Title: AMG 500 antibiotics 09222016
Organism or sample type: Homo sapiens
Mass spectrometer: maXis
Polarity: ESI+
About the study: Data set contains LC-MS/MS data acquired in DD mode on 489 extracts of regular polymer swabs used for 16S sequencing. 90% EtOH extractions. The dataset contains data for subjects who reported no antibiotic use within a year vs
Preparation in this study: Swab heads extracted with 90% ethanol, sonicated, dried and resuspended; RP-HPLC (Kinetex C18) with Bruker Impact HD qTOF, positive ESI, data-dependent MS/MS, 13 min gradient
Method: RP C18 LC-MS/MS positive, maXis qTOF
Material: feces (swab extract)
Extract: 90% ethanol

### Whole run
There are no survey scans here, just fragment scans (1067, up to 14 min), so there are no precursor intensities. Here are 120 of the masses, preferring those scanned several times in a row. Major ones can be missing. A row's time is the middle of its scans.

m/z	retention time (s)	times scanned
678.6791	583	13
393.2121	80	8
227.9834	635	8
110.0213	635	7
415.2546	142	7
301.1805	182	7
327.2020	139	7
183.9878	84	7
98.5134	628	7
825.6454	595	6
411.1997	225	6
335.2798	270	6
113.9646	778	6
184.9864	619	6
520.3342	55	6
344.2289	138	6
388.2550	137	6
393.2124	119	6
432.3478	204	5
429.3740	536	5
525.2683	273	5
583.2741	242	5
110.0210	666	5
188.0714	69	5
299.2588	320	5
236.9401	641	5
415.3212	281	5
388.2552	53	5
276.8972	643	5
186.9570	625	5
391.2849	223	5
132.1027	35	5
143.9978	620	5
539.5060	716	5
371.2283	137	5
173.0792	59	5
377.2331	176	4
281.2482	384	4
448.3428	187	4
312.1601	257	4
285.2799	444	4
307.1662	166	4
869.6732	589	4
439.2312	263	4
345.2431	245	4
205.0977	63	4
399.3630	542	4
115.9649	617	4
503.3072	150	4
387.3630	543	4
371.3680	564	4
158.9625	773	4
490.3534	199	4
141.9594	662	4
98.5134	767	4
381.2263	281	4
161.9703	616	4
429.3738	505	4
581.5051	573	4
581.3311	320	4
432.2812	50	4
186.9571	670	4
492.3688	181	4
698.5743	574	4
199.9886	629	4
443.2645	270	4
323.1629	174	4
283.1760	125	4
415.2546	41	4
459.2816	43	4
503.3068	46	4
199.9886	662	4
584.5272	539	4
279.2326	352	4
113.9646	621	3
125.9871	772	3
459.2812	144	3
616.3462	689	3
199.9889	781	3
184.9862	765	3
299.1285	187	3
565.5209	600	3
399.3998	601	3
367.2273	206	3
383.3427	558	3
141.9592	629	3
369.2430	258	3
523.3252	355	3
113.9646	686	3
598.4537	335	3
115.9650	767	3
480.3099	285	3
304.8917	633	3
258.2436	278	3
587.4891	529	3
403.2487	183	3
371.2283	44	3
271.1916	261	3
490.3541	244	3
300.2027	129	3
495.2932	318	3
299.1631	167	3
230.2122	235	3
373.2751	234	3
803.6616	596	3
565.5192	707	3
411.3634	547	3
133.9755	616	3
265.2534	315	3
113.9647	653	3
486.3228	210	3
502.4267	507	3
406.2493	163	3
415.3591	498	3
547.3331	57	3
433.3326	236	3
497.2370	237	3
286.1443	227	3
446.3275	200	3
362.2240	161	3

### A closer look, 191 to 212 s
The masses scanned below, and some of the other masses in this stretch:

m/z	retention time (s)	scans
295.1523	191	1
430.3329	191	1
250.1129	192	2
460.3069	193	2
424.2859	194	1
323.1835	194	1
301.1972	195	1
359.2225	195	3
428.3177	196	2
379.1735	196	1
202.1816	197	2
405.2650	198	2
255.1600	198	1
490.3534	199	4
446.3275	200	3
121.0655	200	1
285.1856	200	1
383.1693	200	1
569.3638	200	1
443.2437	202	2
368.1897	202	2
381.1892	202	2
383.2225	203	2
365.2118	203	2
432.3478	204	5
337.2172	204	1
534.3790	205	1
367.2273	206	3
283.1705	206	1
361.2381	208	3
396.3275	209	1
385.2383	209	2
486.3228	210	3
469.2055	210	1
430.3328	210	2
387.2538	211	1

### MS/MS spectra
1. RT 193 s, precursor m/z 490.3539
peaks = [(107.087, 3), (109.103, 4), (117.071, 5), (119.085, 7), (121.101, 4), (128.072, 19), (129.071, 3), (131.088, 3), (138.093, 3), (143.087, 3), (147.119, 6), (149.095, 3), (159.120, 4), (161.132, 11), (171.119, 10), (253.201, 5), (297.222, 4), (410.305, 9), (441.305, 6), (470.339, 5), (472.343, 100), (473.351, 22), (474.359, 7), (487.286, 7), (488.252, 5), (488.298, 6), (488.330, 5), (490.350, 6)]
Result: Composition C29H48NO5+; not identified further.
Peak formulas, by exact mass:
490.350: C29H48NO5+ precursor
473.351: C29H47NO4+•
472.343: C29H46NO4+ loss of H2O
297.222: C21H29O+
161.132: C12H17+
147.119: C11H15+
121.101: C9H13+
117.071: C9H9+

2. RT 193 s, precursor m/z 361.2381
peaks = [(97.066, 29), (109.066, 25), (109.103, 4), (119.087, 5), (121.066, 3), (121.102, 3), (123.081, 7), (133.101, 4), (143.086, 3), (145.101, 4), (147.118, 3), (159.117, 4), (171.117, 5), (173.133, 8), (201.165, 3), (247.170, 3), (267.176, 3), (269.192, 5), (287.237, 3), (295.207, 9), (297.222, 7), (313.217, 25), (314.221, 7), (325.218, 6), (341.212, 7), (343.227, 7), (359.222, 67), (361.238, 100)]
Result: Composition C22H33O4+; not identified further. Class: Steroids and steroid derivatives.
Peak formulas, by exact mass:
361.238: C22H33O4+ precursor
325.218: C22H29O2+ loss of 2 H2O
313.217: C21H29O2+ loss of CH4O2
297.222: C21H29O+ loss of CH2O2 + H2O
295.207: C21H27O+
269.192: C19H25O+ loss of C3H8O3
267.176: C19H23O+
247.170: C16H23O2+
201.165: C15H21+
173.133: C13H17+
171.117: C13H15+
159.117: C12H15+
147.118: C11H15+
143.086: C11H11+
133.101: C10H13+
123.081: C8H11O+
121.102: C9H13+
121.066: C8H9O+
119.087: C9H11+
109.103: C8H13+
109.066: C7H9O+
97.066: C6H9O+

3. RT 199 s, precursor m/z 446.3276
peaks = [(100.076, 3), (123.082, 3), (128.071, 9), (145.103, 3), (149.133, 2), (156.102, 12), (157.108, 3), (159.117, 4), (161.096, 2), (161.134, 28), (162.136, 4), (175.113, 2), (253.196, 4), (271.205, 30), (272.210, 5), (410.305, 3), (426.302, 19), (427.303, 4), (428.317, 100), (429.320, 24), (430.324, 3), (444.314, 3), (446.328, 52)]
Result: Composition C27H44NO4+; not identified further. Class: Steroids and steroid derivatives.
Peak formulas, by exact mass:
446.328: C27H44NO4+ precursor
428.317: C27H42NO3+ loss of H2O
253.196: C19H25+
161.134: C12H17+
156.102: C8H14NO2+
128.071: C6H10NO2+

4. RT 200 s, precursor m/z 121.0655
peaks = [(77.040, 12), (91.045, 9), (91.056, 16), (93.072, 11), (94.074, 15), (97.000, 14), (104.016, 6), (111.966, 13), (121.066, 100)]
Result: Composition C8H9O+; not identified further. A better scan would help confirm this.

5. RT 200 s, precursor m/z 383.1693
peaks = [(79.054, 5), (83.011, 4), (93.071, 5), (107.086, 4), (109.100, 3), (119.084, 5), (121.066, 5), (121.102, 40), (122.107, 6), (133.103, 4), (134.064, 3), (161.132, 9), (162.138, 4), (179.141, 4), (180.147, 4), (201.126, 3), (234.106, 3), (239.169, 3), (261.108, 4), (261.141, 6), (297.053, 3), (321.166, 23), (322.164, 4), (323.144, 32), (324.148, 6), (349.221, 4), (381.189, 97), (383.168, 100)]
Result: Ion formula probably C17H28NaO8+. A better scan would help confirm this.

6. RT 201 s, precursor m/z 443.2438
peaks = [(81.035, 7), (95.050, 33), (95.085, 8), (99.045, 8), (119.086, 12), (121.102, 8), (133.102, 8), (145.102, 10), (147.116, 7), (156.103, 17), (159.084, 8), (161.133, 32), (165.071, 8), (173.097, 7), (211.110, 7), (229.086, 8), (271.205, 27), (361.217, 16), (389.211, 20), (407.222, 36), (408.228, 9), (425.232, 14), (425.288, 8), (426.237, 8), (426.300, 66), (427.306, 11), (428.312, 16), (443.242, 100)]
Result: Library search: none. No confident formula. By mass alone: 161.133 C12H17+, 156.103 C8H14NO2+, 145.102 C11H13+, 133.102 C10H13+, 121.102 C9H13+, 119.086 C9H11+, 99.045 C5H7O2+, 95.085 C7H11+, 95.050 C6H7O+.

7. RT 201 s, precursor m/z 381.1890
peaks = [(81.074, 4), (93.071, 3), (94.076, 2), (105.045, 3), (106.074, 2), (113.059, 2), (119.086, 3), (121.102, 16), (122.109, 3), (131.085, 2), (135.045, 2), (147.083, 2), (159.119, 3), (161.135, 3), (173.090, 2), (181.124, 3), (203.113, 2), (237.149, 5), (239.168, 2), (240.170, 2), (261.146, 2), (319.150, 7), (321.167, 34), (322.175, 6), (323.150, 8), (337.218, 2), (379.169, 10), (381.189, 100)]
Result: Ion formula probably C18H30NaO7+. A better scan would help confirm this.

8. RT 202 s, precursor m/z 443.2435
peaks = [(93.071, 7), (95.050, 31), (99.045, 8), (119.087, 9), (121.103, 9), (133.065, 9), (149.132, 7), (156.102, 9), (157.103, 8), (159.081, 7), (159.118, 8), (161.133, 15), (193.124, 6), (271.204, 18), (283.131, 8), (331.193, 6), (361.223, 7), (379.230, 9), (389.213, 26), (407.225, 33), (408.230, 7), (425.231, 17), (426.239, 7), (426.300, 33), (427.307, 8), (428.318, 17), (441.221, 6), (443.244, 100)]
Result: Composition C26H35O6+; not identified further.

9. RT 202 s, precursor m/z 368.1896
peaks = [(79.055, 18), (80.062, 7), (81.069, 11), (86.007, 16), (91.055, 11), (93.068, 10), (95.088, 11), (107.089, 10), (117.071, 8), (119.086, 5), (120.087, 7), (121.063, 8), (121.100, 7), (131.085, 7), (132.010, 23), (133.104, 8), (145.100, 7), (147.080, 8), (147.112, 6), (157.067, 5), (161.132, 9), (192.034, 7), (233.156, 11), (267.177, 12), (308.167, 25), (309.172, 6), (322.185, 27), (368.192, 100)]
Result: Composition C19H30NO4S+; not identified further. A better scan would help confirm this.

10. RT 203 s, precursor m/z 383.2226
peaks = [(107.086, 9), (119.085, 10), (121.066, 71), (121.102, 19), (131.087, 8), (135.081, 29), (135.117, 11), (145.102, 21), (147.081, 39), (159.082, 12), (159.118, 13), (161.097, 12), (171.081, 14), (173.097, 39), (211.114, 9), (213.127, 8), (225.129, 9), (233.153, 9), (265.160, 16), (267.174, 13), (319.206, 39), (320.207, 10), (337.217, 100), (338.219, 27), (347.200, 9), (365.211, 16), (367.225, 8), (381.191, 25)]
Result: Composition C24H31O4+; not identified further. Class: Steroids and steroid derivatives.
Peak formulas, by exact mass:
337.217: C23H29O2+ loss of CH2O2
319.206: C23H27O+ loss of CH2O2 + H2O
267.174: C19H23O+
265.160: C19H21O+
225.129: C16H17O+
213.127: C15H17O+
211.114: C15H15O+
173.097: C12H13O+
171.081: C12H11O+
161.097: C11H13O+
159.118: C12H15+
159.082: C11H11O+
147.081: C10H11O+
145.102: C11H13+
135.117: C10H15+
135.081: C9H11O+
131.087: C10H11+
121.102: C9H13+
121.066: C8H9O+
107.086: C8H11+

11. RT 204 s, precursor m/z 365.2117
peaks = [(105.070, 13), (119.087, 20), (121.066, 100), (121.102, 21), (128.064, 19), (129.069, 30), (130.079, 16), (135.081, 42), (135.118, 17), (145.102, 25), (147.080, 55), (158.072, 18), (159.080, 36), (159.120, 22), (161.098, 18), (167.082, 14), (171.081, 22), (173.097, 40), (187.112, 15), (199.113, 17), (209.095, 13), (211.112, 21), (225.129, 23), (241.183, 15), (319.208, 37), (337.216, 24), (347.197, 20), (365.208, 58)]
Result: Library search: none. No confident formula. Mass differences fit CH2O2 to 319.208. By mass alone: 145.102 C11H13+, 135.118 C10H15+, 121.102 C9H13+, 121.066 C8H9O+, 105.070 C8H9+.

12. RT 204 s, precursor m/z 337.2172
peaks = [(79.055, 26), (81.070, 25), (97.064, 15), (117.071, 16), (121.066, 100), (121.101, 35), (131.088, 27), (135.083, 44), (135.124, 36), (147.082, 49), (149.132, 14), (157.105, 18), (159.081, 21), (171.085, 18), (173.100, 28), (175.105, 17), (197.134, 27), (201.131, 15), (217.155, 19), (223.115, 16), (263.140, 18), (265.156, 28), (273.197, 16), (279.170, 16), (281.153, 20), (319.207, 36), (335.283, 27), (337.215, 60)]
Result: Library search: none. No confident formula. Mass differences fit H2O to 319.207. By mass alone: 149.132 C11H17+, 121.101 C9H13+, 121.066 C8H9O+, 81.070 C6H9+, 79.055 C6H7+.

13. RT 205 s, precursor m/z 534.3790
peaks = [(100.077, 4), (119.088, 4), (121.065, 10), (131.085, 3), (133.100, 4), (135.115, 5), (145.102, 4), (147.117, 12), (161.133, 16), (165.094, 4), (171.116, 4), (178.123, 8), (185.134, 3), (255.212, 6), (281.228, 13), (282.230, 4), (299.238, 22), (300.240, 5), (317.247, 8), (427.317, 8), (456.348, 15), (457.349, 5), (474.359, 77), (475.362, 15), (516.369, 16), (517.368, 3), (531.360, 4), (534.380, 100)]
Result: Ion C31H52NO6+, likely [M+H]+ of C31H51NO6; structure open.
Peak formulas, by exact mass:
534.380: C31H52NO6+ precursor
516.369: C31H50NO5+ loss of H2O
474.359: C29H48NO4+ loss of C2H4O2
456.348: C29H46NO3+ loss of C2H6O3
299.238: C21H31O+
281.228: C21H29+
255.212: C19H27+
185.134: C14H17+
178.123: C11H16NO+
161.133: C12H17+
147.117: C11H15+
145.102: C11H13+
121.065: C8H9O+
100.077: C5H10NO+

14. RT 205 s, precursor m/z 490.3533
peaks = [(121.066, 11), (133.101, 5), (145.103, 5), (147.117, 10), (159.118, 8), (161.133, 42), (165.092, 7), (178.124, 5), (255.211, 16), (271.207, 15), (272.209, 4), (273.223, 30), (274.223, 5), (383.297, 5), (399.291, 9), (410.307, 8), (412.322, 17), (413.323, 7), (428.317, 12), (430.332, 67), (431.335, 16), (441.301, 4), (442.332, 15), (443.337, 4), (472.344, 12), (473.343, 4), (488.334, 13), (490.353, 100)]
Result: Composition C29H48NO5+; not identified further. Class: Steroids and steroid derivatives.
Peak formulas, by exact mass:
490.353: C29H48NO5+ precursor
472.344: C29H46NO4+ loss of H2O
442.332: C28H44NO3+ loss of CH4O2
441.301: C28H41O4+
430.332: C27H44NO3+ loss of C2H4O2
428.317: C27H42NO3+ loss of C2H6O2
412.322: C27H42NO2+ loss of C2H6O3
410.307: C27H40NO2+
399.291: C26H39O3+ loss of C3H9NO2
383.297: C26H39O2+
273.223: C19H29O+
271.207: C19H27O+
255.211: C19H27+
178.124: C11H16NO+
165.092: C10H13O2+
161.133: C12H17+
159.118: C12H15+
147.117: C11H15+
145.103: C11H13+
133.101: C10H13+
121.066: C8H9O+

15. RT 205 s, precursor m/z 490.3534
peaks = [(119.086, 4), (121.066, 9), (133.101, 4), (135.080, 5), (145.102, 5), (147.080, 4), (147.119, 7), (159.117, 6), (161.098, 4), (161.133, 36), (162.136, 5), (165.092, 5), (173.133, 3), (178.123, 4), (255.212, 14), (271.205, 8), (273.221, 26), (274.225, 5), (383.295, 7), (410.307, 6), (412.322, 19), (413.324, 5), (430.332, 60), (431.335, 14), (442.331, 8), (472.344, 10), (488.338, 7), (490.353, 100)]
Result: Ion C29H48NO5+, likely [M+H]+ of C29H47NO5; structure open. Class: Steroids and steroid derivatives.
Chance of each structure for C29H47NO5 [M+H]+:
CC(=O)OC1CC(CO)CNC12OC1CC3C4CCC5CC(O)CCC5(C)C4CCC3(C)C1C2C (in silico) 15%
CC(=O)OC1CCC2(C)C(CCC3C2CCC2(C)C3CC3OC4(NCC(CO)CC4O)C(C)C32)C1 (in silico) 3%
none of these 82%
Peak formulas, by exact mass:
490.353: C29H48NO5+ precursor
472.344: C29H46NO4+ loss of H2O
442.331: C28H44NO3+ loss of CH4O2
430.332: C27H44NO3+ loss of C2H4O2
412.322: C27H42NO2+ loss of C2H6O3
410.307: C27H40NO2+
383.295: C26H39O2+
255.212: C19H27+
178.123: C11H16NO+
173.133: C13H17+
165.092: C10H13O2+
161.133: C12H17+
161.098: C11H13O+
159.117: C12H15+
147.080: C10H11O+
145.102: C11H13+
135.080: C9H11O+
121.066: C8H9O+
119.086: C9H11+

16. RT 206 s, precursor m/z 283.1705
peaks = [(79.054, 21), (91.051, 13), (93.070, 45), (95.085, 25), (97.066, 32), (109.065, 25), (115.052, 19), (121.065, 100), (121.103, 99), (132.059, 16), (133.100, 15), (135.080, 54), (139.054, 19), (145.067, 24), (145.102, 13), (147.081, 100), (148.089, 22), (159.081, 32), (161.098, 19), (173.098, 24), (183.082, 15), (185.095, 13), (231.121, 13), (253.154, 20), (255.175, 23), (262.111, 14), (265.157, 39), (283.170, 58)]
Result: Composition C19H23O2+; not identified further. May be an in-source fragment.

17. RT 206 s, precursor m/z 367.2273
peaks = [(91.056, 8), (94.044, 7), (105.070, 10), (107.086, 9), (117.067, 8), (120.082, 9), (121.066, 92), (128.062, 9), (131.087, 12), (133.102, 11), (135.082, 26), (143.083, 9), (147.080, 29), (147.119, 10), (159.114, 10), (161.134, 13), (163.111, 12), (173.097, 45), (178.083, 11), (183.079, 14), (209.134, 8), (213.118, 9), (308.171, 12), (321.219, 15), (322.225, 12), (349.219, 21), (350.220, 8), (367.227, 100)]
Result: Composition C24H31O3+; not identified further.
Chance of each structure for C24H30O3 [M+H]+:
C=CC(=O)CC(=O)C1CCC2C3CCC4=CC(=O)C=CC4(C)C3CCC12C 5%
CCC#CCOC1CC2C(CCC3(C)C(=O)CCC23)C2(C)C=CC(=O)C=C12 4%
C#CC1(OC(C)=O)CCC2C3CCc4cc(OC)ccc4C3C(C)CC21C 3%
none of these 88%
Peak formulas, by exact mass:
367.227: C24H31O3+ precursor
349.219: C24H29O2+ loss of H2O
209.134: C16H17+
173.097: C12H13O+
135.082: C9H11O+
133.102: C10H13+
131.087: C10H11+
121.066: C8H9O+
107.086: C8H11+
105.070: C8H9+

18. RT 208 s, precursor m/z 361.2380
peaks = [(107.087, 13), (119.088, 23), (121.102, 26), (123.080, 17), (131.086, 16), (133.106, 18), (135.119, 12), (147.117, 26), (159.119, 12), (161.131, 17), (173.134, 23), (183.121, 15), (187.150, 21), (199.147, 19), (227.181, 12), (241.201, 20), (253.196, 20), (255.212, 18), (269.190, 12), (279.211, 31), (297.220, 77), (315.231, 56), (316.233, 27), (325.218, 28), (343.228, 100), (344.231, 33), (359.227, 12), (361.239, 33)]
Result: Composition C22H33O4+; not identified further. A better scan would help confirm this.

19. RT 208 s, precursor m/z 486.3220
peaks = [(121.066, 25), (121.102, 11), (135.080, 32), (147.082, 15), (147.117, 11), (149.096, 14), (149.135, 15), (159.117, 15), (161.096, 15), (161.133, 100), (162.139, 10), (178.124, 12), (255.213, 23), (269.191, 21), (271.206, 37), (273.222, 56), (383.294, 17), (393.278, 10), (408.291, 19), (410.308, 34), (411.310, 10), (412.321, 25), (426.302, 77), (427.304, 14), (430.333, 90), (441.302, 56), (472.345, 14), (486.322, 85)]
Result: Ion formula probably C29H44NO5+.
Chance of each structure for C29H43NO5 [M+H]+:
CC(=O)OC1CCC2(C)C(=CCC3C2CCC2(C)C3CC3OC4(OCC(C)CC4=NO)C(C)C32)C1 10%
none of these 90%
Peak formulas, by exact mass:
486.322: C29H44NO5+ precursor
441.302: C28H41O4+ loss of CH3NO
430.333: C27H44NO3+ loss of C2O2
426.302: C27H40NO3+ loss of C2H4O2
412.321: C27H42NO2+ loss of C2H2O3
410.308: C27H40NO2+ loss of C2H4O3
408.291: C27H38NO2+ loss of C2H6O3
273.222: C19H29O+
271.206: C19H27O+
269.191: C19H25O+
255.213: C19H27+
178.124: C11H16NO+
161.133: C12H17+
161.096: C11H13O+
159.117: C12H15+
149.096: C10H13O+
147.117: C11H15+
135.080: C9H11O+
121.102: C9H13+
121.066: C8H9O+

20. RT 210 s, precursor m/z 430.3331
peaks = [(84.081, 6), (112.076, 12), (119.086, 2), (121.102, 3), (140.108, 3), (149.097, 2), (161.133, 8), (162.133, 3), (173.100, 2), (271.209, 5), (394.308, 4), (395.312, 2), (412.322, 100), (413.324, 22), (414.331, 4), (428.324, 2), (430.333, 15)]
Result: Ion C27H44NO3+, likely [M+H]+ of C27H43NO3; structure open. Class: Steroids and steroid derivatives.
Peak formulas, by exact mass:
430.333: C27H44NO3+ precursor
412.322: C27H42NO2+ loss of H2O
161.133: C12H17+
112.076: C6H10NO+
84.081: C5H10N+

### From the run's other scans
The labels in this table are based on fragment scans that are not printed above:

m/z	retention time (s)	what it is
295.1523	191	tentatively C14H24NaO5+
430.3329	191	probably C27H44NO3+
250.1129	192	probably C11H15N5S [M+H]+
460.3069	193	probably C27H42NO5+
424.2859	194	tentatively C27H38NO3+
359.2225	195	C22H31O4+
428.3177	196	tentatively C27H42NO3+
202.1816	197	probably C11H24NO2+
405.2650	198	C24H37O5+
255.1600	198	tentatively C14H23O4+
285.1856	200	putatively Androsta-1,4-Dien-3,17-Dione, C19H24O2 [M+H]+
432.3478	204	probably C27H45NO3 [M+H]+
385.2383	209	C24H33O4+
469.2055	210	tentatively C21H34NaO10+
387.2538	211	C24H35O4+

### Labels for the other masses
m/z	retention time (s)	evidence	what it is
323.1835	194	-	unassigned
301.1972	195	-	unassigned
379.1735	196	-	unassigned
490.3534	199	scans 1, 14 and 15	probably C29H47NO5 [M+H]+
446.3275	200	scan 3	C27H44NO4+
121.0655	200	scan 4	probably C8H9O+
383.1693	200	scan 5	tentatively C17H28NaO8+
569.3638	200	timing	probably [2M+H]+ of the molecule that gives 285.1856 (putatively Androsta-1,4-Dien-3,17-Dione)
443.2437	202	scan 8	probably C26H35O6+
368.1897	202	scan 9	probably C19H30NO4S+
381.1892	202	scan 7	tentatively C18H30NaO7+
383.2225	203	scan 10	C24H31O4+
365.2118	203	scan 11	unassigned
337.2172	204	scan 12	unassigned
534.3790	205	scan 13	probably C31H51NO6 [M+H]+
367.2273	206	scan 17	C24H31O3+
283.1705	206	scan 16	probably C19H23O2+
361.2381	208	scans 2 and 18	C22H33O4+
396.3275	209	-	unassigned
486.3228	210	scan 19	tentatively C29H44NO5+
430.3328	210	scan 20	probably C27H43NO3 [M+H]+

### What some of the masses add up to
- At 200 s, 2 masses probably come from one molecule, putatively Androsta-1,4-Dien-3,17-Dione (C19H24O2): 285.1856 [M+H]+ and 569.3638 [2M+H]+.